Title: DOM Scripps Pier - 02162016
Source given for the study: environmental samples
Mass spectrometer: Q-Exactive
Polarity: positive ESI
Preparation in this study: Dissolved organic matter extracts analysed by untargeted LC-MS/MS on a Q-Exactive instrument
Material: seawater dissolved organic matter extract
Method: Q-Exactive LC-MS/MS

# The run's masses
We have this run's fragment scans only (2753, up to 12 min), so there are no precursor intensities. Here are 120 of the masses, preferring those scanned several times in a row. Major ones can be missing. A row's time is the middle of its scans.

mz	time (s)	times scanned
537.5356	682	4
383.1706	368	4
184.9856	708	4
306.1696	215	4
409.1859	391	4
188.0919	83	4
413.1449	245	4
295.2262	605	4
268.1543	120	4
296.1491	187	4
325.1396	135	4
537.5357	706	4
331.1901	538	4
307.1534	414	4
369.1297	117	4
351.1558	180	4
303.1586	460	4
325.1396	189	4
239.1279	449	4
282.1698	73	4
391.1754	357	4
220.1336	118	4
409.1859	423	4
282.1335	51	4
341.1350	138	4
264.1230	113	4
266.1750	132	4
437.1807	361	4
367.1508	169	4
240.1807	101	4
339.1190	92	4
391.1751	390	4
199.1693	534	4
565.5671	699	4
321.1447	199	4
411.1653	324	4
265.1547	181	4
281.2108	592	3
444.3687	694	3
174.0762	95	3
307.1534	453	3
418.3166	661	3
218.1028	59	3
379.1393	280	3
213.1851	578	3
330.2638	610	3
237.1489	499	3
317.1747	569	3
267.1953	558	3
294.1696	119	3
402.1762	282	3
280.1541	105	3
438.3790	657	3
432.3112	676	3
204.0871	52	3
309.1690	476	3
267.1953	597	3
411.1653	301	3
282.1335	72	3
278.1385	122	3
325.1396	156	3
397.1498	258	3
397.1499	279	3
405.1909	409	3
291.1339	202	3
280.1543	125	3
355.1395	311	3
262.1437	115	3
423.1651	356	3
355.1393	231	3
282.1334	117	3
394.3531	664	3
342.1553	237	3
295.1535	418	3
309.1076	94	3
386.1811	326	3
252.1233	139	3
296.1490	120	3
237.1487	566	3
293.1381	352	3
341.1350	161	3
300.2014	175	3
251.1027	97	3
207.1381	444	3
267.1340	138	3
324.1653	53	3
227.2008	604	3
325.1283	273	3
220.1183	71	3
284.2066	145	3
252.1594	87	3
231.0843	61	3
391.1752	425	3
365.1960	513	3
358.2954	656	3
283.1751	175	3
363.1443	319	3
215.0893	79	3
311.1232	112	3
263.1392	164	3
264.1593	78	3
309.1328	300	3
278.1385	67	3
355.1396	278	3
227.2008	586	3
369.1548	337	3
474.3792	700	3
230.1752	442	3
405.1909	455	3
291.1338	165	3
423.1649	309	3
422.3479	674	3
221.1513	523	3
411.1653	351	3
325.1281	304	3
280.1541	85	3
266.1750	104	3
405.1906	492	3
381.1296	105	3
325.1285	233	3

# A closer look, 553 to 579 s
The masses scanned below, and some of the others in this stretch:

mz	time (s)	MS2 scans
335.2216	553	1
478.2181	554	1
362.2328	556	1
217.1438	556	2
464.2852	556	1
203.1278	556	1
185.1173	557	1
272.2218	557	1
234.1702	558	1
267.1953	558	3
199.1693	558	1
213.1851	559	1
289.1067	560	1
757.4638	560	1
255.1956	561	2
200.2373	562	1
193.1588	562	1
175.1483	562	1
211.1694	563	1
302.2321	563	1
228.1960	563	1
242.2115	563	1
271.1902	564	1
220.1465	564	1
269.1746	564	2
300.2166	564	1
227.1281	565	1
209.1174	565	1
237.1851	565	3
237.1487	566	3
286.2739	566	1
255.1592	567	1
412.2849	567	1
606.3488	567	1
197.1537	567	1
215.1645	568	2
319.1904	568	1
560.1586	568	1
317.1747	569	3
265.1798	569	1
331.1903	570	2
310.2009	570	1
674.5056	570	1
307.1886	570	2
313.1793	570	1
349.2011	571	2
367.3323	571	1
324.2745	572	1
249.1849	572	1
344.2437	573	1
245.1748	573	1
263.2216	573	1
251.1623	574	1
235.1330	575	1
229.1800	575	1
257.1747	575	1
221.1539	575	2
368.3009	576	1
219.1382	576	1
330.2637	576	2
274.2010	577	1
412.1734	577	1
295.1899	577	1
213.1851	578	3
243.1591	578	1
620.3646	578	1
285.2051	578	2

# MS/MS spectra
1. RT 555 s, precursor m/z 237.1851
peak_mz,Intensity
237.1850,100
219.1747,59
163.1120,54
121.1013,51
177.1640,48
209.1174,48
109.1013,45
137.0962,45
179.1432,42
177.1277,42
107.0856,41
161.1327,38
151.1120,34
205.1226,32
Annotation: The ion is C15H25O2+. (p = 1.00).
Peaks: 107.0856 C8H11+; 109.1013 C8H13+; 121.1013 C9H13+; 137.0962 C9H13O+; 151.1120 C10H15O+; 161.1327 C12H17+; 163.1120 C11H15O+; 177.1277 C12H17O+; 177.1640 C13H21+; 179.1432 C12H19O+; 219.1747 C15H23O+; 237.1850 C15H25O2+ precursor

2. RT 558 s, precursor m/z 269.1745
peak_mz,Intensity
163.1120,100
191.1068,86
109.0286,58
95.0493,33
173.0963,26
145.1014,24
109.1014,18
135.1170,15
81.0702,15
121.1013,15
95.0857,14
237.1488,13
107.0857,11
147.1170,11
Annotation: The ion is C15H25O4+. (p = 1.00).
Peaks: 81.0702 C6H9+; 95.0493 C6H7O+; 95.0857 C7H11+; 107.0857 C8H11+; 109.0286 C6H5O2+; 109.1014 C8H13+; 121.1013 C9H13+; 135.1170 C10H15+; 145.1014 C11H13+; 147.1170 C11H15+; 163.1120 C11H15O+; 173.0963 C12H13O+; 191.1068 C12H15O2+; 237.1488 C14H21O3+

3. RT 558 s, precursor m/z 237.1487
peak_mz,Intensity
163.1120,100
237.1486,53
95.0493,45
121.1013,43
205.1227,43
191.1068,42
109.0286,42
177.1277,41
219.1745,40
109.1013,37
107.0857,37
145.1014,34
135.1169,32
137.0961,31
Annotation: The ion is C14H21O3+. (p = 1.00).
Peaks: 95.0493 C6H7O+; 107.0857 C8H11+; 109.0286 C6H5O2+; 109.1013 C8H13+; 121.1013 C9H13+; 135.1169 C10H15+; 137.0961 C9H13O+; 145.1014 C11H13+; 163.1120 C11H15O+; 177.1277 C12H17O+; 191.1068 C12H15O2+; 205.1227 C13H17O2+; 237.1486 C14H21O3+ precursor

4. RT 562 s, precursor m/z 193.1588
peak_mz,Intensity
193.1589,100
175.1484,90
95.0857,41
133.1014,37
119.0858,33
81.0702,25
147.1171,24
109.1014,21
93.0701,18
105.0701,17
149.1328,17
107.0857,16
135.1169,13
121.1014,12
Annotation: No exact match. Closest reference: 12-Hydroxy lauric acid, O=C(O)CCCCCCCCCCCO ([M+H-2H2O]+ 181.1587), shifted by +12.0000 (+C). Ion formula C13H21O+. The scaffold is a hypothesis.
Peaks: 81.0702 C6H9+; 93.0701 C7H9+; 95.0857 C7H11+; 105.0701 C8H9+; 107.0857 C8H11+; 109.1014 C8H13+; 119.0858 C9H11+; 121.1014 C9H13+; 133.1014 C10H13+; 135.1169 C10H15+; 147.1171 C11H15+; 149.1328 C11H17+; 175.1484 C13H19+; 193.1589 C13H21O+ precursor

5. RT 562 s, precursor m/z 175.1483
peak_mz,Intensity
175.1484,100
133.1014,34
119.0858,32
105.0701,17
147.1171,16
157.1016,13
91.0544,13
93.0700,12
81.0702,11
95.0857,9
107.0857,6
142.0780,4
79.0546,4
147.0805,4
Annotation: The ion is C13H19+. Possibly formed in the source. (p = 1.00).
Peaks: 79.0546 C6H7+; 81.0702 C6H9+; 91.0544 C7H7+; 93.0700 C7H9+; 95.0857 C7H11+; 105.0701 C8H9+; 107.0857 C8H11+; 119.0858 C9H11+; 133.1014 C10H13+; 147.1171 C11H15+; 175.1484 C13H19+ precursor

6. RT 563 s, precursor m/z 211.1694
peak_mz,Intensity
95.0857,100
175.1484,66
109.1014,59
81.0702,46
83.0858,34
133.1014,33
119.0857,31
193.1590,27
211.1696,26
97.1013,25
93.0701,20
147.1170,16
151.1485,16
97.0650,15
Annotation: The ion is C13H23O2+. (p = 1.00).
Peaks: 81.0702 C6H9+; 83.0858 C6H11+; 93.0701 C7H9+; 95.0857 C7H11+; 97.0650 C6H9O+; 97.1013 C7H13+; 109.1014 C8H13+; 133.1014 C10H13+; 147.1170 C11H15+; 151.1485 C11H19+; 175.1484 C13H19+; 193.1590 C13H21O+; 211.1696 C13H23O2+ precursor

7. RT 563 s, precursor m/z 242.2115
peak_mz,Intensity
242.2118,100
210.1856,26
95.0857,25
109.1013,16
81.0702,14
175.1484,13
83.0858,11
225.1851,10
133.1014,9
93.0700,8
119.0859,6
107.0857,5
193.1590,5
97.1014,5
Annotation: The ion is C14H28NO2+. (p = 1.00).
Peaks: 81.0702 C6H9+; 83.0858 C6H11+; 93.0700 C7H9+; 95.0857 C7H11+; 97.1014 C7H13+; 107.0857 C8H11+; 109.1013 C8H13+; 119.0859 C9H11+; 133.1014 C10H13+; 175.1484 C13H19+; 193.1590 C13H21O+; 210.1856 C13H24NO+; 225.1851 C14H25O2+; 242.2118 C14H28NO2+ precursor

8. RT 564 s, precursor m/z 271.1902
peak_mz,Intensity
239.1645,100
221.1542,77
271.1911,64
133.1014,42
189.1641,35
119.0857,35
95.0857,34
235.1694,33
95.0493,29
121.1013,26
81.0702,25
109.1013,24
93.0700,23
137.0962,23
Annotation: C15H27O4+; most likely C15H26O4 as [M+H]+. No structure assigned. (p = 0.77).
Peaks: 81.0702 C6H9+; 93.0700 C7H9+; 95.0493 C6H7O+; 95.0857 C7H11+; 109.1013 C8H13+; 119.0857 C9H11+; 121.1013 C9H13+; 133.1014 C10H13+; 137.0962 C9H13O+; 189.1641 C14H21+; 221.1542 C14H21O2+; 235.1694 C15H23O2+; 239.1645 C14H23O3+; 271.1911 C15H27O4+ precursor

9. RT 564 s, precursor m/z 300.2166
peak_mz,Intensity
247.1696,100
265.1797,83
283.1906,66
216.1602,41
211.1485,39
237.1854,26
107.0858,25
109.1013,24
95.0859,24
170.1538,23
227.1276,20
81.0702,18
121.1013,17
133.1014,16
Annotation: The ion is C16H30NO4+. (p = 0.93).
Peaks: 81.0702 C6H9+; 95.0859 C7H11+; 107.0858 C8H11+; 109.1013 C8H13+; 121.1013 C9H13+; 133.1014 C10H13+; 170.1538 C10H20NO+; 211.1485 C16H19+; 216.1602 C11H22NO3+; 227.1276 C12H19O4+; 237.1854 C15H25O2+; 247.1696 C16H23O2+; 265.1797 C16H25O3+; 283.1906 C16H27O4+

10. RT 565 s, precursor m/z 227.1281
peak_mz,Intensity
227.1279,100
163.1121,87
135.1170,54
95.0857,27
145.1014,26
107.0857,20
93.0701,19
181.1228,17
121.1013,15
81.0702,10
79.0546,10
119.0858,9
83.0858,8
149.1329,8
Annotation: The ion is C12H19O4+. Possibly formed in the source. (p = 1.00).
Peaks: 79.0546 C6H7+; 81.0702 C6H9+; 83.0858 C6H11+; 93.0701 C7H9+; 95.0857 C7H11+; 107.0857 C8H11+; 119.0858 C9H11+; 121.1013 C9H13+; 135.1170 C10H15+; 145.1014 C11H13+; 149.1329 C11H17+; 163.1121 C11H15O+; 181.1228 C11H17O2+; 227.1279 C12H19O4+ precursor

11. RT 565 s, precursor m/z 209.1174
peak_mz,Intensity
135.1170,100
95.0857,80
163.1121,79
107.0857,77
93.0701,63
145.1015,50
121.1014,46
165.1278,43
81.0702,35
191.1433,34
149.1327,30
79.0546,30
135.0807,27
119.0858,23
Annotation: The ion is C12H17O3+. (p = 1.00).
Peaks: 79.0546 C6H7+; 81.0702 C6H9+; 93.0701 C7H9+; 95.0857 C7H11+; 107.0857 C8H11+; 119.0858 C9H11+; 121.1014 C9H13+; 135.0807 C9H11O+; 135.1170 C10H15+; 145.1015 C11H13+; 163.1121 C11H15O+; 165.1278 C11H17O+

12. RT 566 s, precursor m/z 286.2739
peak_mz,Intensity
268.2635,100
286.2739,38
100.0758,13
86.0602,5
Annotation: C17H36NO2+; most likely C17H35NO2 as [M+H]+. No structure assigned. (p = 0.89).
Peaks: 86.0602 C4H8NO+; 100.0758 C5H10NO+; 268.2635 C17H34NO+; 286.2739 C17H36NO2+ precursor

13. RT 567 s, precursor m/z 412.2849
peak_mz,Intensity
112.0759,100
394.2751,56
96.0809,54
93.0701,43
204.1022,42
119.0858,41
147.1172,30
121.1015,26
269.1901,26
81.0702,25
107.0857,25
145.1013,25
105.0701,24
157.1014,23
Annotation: The ion is C26H38NO3+. (p = 0.99).
Peaks: 81.0702 C6H9+; 93.0701 C7H9+; 96.0809 C6H10N+; 105.0701 C8H9+; 107.0857 C8H11+; 112.0759 C6H10NO+; 119.0858 C9H11+; 121.1015 C9H13+; 145.1013 C11H13+; 147.1172 C11H15+; 157.1014 C12H13+; 204.1022 C12H14NO2+; 269.1901 C19H25O+; 394.2751 C26H36NO2+

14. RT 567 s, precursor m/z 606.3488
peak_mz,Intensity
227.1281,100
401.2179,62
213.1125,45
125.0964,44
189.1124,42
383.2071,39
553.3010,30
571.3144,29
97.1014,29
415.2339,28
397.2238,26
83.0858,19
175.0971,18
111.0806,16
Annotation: Ion formula probably C29H52NO12+.
Peaks: 83.0858 C6H11+; 97.1014 C7H13+; 111.0806 C7H11O+; 125.0964 C8H13O+; 175.0971 C8H15O4+; 189.1124 C9H17O4+; 213.1125 C11H17O4+; 227.1281 C12H19O4+; 383.2071 C20H31O7+; 397.2238 C21H33O7+; 401.2179 C20H33O8+; 415.2339 C21H35O8+; 553.3010 C29H45O10+; 571.3144 C29H47O11+

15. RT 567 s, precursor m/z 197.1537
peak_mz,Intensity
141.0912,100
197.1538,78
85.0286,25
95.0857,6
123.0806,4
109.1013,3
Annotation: C12H21O2+; most likely C12H20O2 as [M+H]+. No structure assigned. (p = 0.86).
Peaks: 85.0286 C4H5O2+; 95.0857 C7H11+; 123.0806 C8H11O+; 141.0912 C8H13O2+; 197.1538 C12H21O2+ precursor

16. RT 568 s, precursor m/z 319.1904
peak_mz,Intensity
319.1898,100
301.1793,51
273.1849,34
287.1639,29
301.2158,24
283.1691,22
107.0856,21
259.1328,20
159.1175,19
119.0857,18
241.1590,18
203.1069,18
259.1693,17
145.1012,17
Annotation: The ion is C19H27O4+. (p = 1.00).
Peaks: 107.0856 C8H11+; 119.0857 C9H11+; 145.1012 C11H13+; 159.1175 C12H15+; 203.1069 C13H15O2+; 241.1590 C17H21O+; 259.1328 C16H19O3+; 259.1693 C17H23O2+; 273.1849 C18H25O2+; 283.1691 C19H23O2+; 287.1639 C18H23O3+; 301.1793 C19H25O3+; 319.1898 C19H27O4+ precursor

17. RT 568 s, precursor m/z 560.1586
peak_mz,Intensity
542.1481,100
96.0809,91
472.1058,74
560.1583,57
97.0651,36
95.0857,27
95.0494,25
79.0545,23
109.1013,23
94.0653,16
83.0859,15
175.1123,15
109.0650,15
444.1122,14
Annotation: Losses from the precursor: H2O to 542.1481. Fragments with one fitting formula: 109.1013 C8H13+, 109.0650 C7H9O+, 97.0651 C6H9O+, 96.0809 C6H10N+, 95.0857 C7H11+, 95.0494 C6H7O+, 94.0653 C6H8N+, 83.0859 C6H11+, 79.0545 C6H7+. Candidate ion formulas, none certain: C27H30NO10S+, score 0.30.

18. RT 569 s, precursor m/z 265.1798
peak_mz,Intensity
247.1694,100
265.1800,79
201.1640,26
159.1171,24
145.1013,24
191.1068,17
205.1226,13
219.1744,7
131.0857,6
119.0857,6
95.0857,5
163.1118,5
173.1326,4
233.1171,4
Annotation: The ion is C16H25O3+. (p = 1.00).
Peaks: 95.0857 C7H11+; 119.0857 C9H11+; 131.0857 C10H11+; 145.1013 C11H13+; 159.1171 C12H15+; 163.1118 C11H15O+; 173.1326 C13H17+; 191.1068 C12H15O2+; 201.1640 C15H21+; 205.1226 C13H17O2+; 219.1744 C15H23O+; 247.1694 C16H23O2+; 265.1800 C16H25O3+ precursor

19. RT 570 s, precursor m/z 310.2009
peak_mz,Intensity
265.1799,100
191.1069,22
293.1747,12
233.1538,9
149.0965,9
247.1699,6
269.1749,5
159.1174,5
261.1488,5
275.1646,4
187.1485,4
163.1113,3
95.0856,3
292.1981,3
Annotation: The ion is C17H28NO4+. (p = 0.99).
Peaks: 149.0965 C10H13O+; 159.1174 C12H15+; 191.1069 C12H15O2+; 233.1538 C15H21O2+; 247.1699 C16H23O2+; 261.1488 C16H21O3+; 265.1799 C16H25O3+; 269.1749 C15H25O4+; 293.1747 C17H25O4+

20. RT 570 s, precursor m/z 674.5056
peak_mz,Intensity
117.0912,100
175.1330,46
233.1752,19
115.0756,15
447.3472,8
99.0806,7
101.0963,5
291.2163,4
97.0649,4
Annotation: [M+NH4]+ of C33H68O12, probably PPG (11), CC(O)COC(C)COC(C)COC(C)COC(C)COC(C)COC(C)COC(C)COC(C)COC(C)COC(C)CO. (p = 0.71).
Structure candidates for C33H68O12 [M+NH4]+, most likely first: PPG (11), CC(O)COC(C)COC(C)COC(C)COC(C)COC(C)COC(C)COC(C)COC(C)COC(C)COC(C)CO, p=71%; none of these, p=29%
Peaks: 99.0806 C6H11O+; 101.0963 C6H13O+; 115.0756 C6H11O2+; 117.0912 C6H13O2+; 175.1330 C9H19O3+; 233.1752 C12H25O4+

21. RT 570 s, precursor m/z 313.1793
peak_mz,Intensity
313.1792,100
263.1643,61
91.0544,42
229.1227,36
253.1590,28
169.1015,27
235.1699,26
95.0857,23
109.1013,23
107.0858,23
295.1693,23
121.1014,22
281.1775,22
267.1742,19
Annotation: Ion formula probably C20H25O3+. (p = 0.76).
Peaks: 91.0544 C7H7+; 95.0857 C7H11+; 107.0858 C8H11+; 109.1013 C8H13+; 121.1014 C9H13+; 169.1015 C13H13+; 229.1227 C15H17O2+; 253.1590 C18H21O+; 263.1643 C16H23O3+; 267.1742 C19H23O+; 295.1693 C20H23O2+; 313.1792 C20H25O3+ precursor

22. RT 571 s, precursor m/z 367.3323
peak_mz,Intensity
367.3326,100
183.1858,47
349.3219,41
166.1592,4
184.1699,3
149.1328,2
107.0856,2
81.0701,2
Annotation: The ion is C22H43N2O2+. (p = 0.98). Likely class: Lactams.
Peaks: 149.1328 C11H17+; 166.1592 C11H20N+; 183.1858 C11H23N2+; 184.1699 C11H22NO+; 349.3219 C22H41N2O+; 367.3326 C22H43N2O2+ precursor

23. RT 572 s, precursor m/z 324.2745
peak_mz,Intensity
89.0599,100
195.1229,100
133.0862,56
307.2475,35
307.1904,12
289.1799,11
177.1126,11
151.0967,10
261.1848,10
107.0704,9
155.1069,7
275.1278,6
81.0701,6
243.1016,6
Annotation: [M+NH4]+ of C16H34O5; best candidate, uncertain: CCCCCCCCOCCOCCOCCOCCO. (p = 0.70). Likely class: Organooxygen compounds.
Structure candidates for C16H34O5 [M+NH4]+, most likely first: CCCCCCCCOCCOCCOCCOCCO, p=70%; none of these, p=30%
Peaks: 81.0701 C6H9+; 89.0599 C4H9O2+; 107.0704 C4H11O3+; 133.0862 C6H13O3+; 151.0967 C6H15O4+; 155.1069 C9H15O2+; 177.1126 C8H17O4+; 195.1229 C8H19O5+; 307.2475 C16H35O5+

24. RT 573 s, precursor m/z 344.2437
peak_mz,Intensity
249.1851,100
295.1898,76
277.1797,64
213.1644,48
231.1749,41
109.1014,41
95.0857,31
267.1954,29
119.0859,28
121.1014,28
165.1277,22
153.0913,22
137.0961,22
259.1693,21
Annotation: The ion is C18H34NO5+. (p = 1.00).
Peaks: 95.0857 C7H11+; 109.1014 C8H13+; 119.0859 C9H11+; 121.1014 C9H13+; 137.0961 C9H13O+; 153.0913 C9H13O2+; 165.1277 C11H17O+; 213.1644 C16H21+; 231.1749 C16H23O+; 249.1851 C16H25O2+; 259.1693 C17H23O2+; 267.1954 C16H27O3+; 277.1797 C17H25O3+; 295.1898 C17H27O4+

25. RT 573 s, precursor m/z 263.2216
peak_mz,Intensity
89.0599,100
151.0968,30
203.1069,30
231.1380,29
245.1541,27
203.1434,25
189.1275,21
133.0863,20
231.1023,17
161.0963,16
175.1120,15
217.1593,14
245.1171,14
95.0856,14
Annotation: [M+H]+ of C14H30O4; a weak lead is 2-[2-(2-octoxyethoxy)ethoxy]ethanol, CCCCCCCCOCCOCCOCCO or something close to it.

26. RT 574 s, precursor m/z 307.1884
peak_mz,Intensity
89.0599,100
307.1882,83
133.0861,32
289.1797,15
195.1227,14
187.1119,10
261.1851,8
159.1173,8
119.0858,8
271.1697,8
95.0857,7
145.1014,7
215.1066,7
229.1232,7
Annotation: The ion is C16H28NaO4+. Another ion of the same compound would help confirm this. (p = 0.97).
Peaks: 95.0857 C7H11+; 119.0858 C9H11+; 145.1014 C11H13+; 159.1173 C12H15+; 187.1119 C13H15O+; 307.1882 C16H28NaO4+ precursor

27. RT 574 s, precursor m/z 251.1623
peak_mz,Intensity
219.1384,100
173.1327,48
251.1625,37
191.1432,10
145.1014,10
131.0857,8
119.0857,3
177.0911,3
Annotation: The ion is C13H24NaO3+. Another ion of the same compound would help confirm this. Much of the strong signal is not assigned to this ion.

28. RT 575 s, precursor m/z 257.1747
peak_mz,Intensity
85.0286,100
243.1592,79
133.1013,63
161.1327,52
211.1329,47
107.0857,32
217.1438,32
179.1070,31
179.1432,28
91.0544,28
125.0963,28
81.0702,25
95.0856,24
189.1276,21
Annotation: C14H25O4+; most likely C14H24O4 as [M+H]+. No structure assigned. (p = 0.71).
Peaks: 81.0702 C6H9+; 85.0286 C4H5O2+; 91.0544 C7H7+; 95.0856 C7H11+; 107.0857 C8H11+; 125.0963 C8H13O+; 133.1013 C10H13+; 161.1327 C12H17+; 179.1070 C11H15O2+; 179.1432 C12H19O+; 189.1276 C13H17O+; 211.1329 C12H19O3+; 217.1438 C11H21O4+; 243.1592 C13H23O4+

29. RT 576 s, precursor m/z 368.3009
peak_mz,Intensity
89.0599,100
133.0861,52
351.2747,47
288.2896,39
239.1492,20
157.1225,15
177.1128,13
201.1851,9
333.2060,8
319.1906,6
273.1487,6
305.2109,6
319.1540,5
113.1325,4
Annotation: The ion is C18H42NO6+. (p = 0.99).
Peaks: 89.0599 C4H9O2+; 113.1325 C8H17+; 133.0861 C6H13O3+; 157.1225 C9H17O2+; 177.1128 C8H17O4+; 201.1851 C12H25O2+; 239.1492 C10H23O6+; 288.2896 C17H38NO2+; 351.2747 C18H39O6+

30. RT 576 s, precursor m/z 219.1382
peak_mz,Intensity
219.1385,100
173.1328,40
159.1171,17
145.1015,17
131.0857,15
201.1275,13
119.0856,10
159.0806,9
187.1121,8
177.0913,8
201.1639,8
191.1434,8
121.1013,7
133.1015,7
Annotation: The ion is C14H19O2+. (p = 1.00).
Peaks: 119.0856 C9H11+; 121.1013 C9H13+; 131.0857 C10H11+; 133.1015 C10H13+; 145.1015 C11H13+; 159.0806 C11H11O+; 159.1171 C12H15+; 173.1328 C13H17+; 177.0913 C11H13O2+; 187.1121 C13H15O+; 191.1434 C13H19O+; 201.1275 C14H17O+; 219.1385 C14H19O2+ precursor

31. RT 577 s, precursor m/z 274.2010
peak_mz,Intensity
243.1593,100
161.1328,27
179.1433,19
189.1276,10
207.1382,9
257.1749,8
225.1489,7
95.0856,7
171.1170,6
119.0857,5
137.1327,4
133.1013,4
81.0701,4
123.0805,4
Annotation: Appears at about the same time as scan 28, and the two masses fit one molecule, C14H24O4, as [M+H]+ there and [M+NH4]+ here. The ion is then C14H28NO4+.
Peaks: 81.0701 C6H9+; 95.0856 C7H11+; 119.0857 C9H11+; 133.1013 C10H13+; 137.1327 C10H17+; 161.1328 C12H17+; 171.1170 C13H15+; 179.1433 C12H19O+; 189.1276 C13H17O+; 207.1382 C13H19O2+; 225.1489 C13H21O3+; 243.1593 C13H23O4+; 257.1749 C14H25O4+

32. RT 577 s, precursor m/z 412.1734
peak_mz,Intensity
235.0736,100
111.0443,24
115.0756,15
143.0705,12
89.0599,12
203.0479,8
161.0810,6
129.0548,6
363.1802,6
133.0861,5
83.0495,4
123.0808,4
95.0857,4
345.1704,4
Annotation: Ion formula probably C17H31ClNO8+. (p = 0.67).
Peaks: 83.0495 C5H7O+; 89.0599 C4H9O2+; 111.0443 C6H7O2+; 115.0756 C6H11O2+; 129.0548 C6H9O3+; 133.0861 C6H13O3+; 143.0705 C7H11O3+; 161.0810 C7H13O4+; 203.0479 C9H12ClO3+; 235.0736 C10H16ClO4+

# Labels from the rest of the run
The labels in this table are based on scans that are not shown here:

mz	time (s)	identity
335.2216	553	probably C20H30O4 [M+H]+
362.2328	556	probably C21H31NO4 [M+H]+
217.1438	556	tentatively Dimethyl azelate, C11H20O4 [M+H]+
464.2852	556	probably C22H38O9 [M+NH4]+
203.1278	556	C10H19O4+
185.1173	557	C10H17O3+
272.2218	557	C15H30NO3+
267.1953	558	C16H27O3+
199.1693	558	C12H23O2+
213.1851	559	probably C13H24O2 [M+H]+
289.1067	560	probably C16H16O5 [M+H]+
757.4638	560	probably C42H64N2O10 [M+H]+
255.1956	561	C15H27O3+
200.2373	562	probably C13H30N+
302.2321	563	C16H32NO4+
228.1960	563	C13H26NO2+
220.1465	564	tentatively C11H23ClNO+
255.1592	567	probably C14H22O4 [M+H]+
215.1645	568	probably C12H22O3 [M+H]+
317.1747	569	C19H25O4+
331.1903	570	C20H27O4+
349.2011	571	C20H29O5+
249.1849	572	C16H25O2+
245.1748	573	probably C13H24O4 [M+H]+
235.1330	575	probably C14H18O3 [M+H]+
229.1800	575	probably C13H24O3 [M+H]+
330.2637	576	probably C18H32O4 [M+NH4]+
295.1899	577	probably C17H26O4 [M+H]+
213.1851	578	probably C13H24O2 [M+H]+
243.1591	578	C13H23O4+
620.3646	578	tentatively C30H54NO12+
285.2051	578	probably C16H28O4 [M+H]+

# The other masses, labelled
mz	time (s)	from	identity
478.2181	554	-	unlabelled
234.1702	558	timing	probably [M+NH4]+ of the molecule that gives 217.1438 (tentatively Dimethyl azelate)
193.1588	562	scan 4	C13H21O+
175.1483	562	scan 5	C13H19+
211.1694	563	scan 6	C13H23O2+
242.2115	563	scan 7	C14H28NO2+
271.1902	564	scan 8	probably C15H26O4 [M+H]+
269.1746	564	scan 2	C15H25O4+
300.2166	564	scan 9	C16H30NO4+
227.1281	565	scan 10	C12H19O4+
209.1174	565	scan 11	C12H17O3+
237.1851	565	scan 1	C15H25O2+
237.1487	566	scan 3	C14H21O3+
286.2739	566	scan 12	probably C17H35NO2 [M+H]+
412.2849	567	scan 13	C26H38NO3+
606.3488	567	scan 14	tentatively C29H52NO12+
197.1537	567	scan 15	probably C12H20O2 [M+H]+
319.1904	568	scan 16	C19H27O4+
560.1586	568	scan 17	unlabelled
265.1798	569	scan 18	C16H25O3+
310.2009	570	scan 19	C17H28NO4+
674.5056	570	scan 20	likely PPG (11), C33H68O12 [M+NH4]+, usually a lab contaminant
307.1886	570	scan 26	probably C16H28NaO4+
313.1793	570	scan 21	tentatively C20H25O3+
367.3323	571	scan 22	C22H43N2O2+
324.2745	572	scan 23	tentatively CCCCCCCCOCCOCCOCCOCCO, C16H34O5 [M+NH4]+, usually a lab contaminant
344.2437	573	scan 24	C18H34NO5+
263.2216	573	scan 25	tentatively 2-[2-(2-octoxyethoxy)ethoxy]ethanol or an isomer, C14H30O4 [M+H]+, usually a lab contaminant
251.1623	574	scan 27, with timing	probably [M+Na]+ of the molecule that gives 229.1800 (C13H24O3)
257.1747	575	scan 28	probably C14H24O4 [M+H]+
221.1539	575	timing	probably [M+H-2H2O]+ of the molecule that gives 257.1747 (C14H24O4)
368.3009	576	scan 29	C18H42NO6+
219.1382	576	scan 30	C14H19O2+
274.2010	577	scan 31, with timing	probably [M+NH4]+ of the molecule that gives 257.1747 (C14H24O4)
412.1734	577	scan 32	tentatively C17H31ClNO8+

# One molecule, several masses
- At 556 s, 2 masses probably come from one molecule, tentatively Dimethyl azelate (C11H20O4): 217.1438 [M+H]+ and 234.1702 [M+NH4]+.
- At 575 s, 2 masses probably come from one molecule, C13H24O3: 229.1800 [M+H]+ and 251.1623 [M+Na]+.
- At 575 s, 3 masses probably come from one molecule, C14H24O4: 257.1747 [M+H]+, 274.2010 [M+NH4]+ and 221.1539 [M+H-2H2O]+.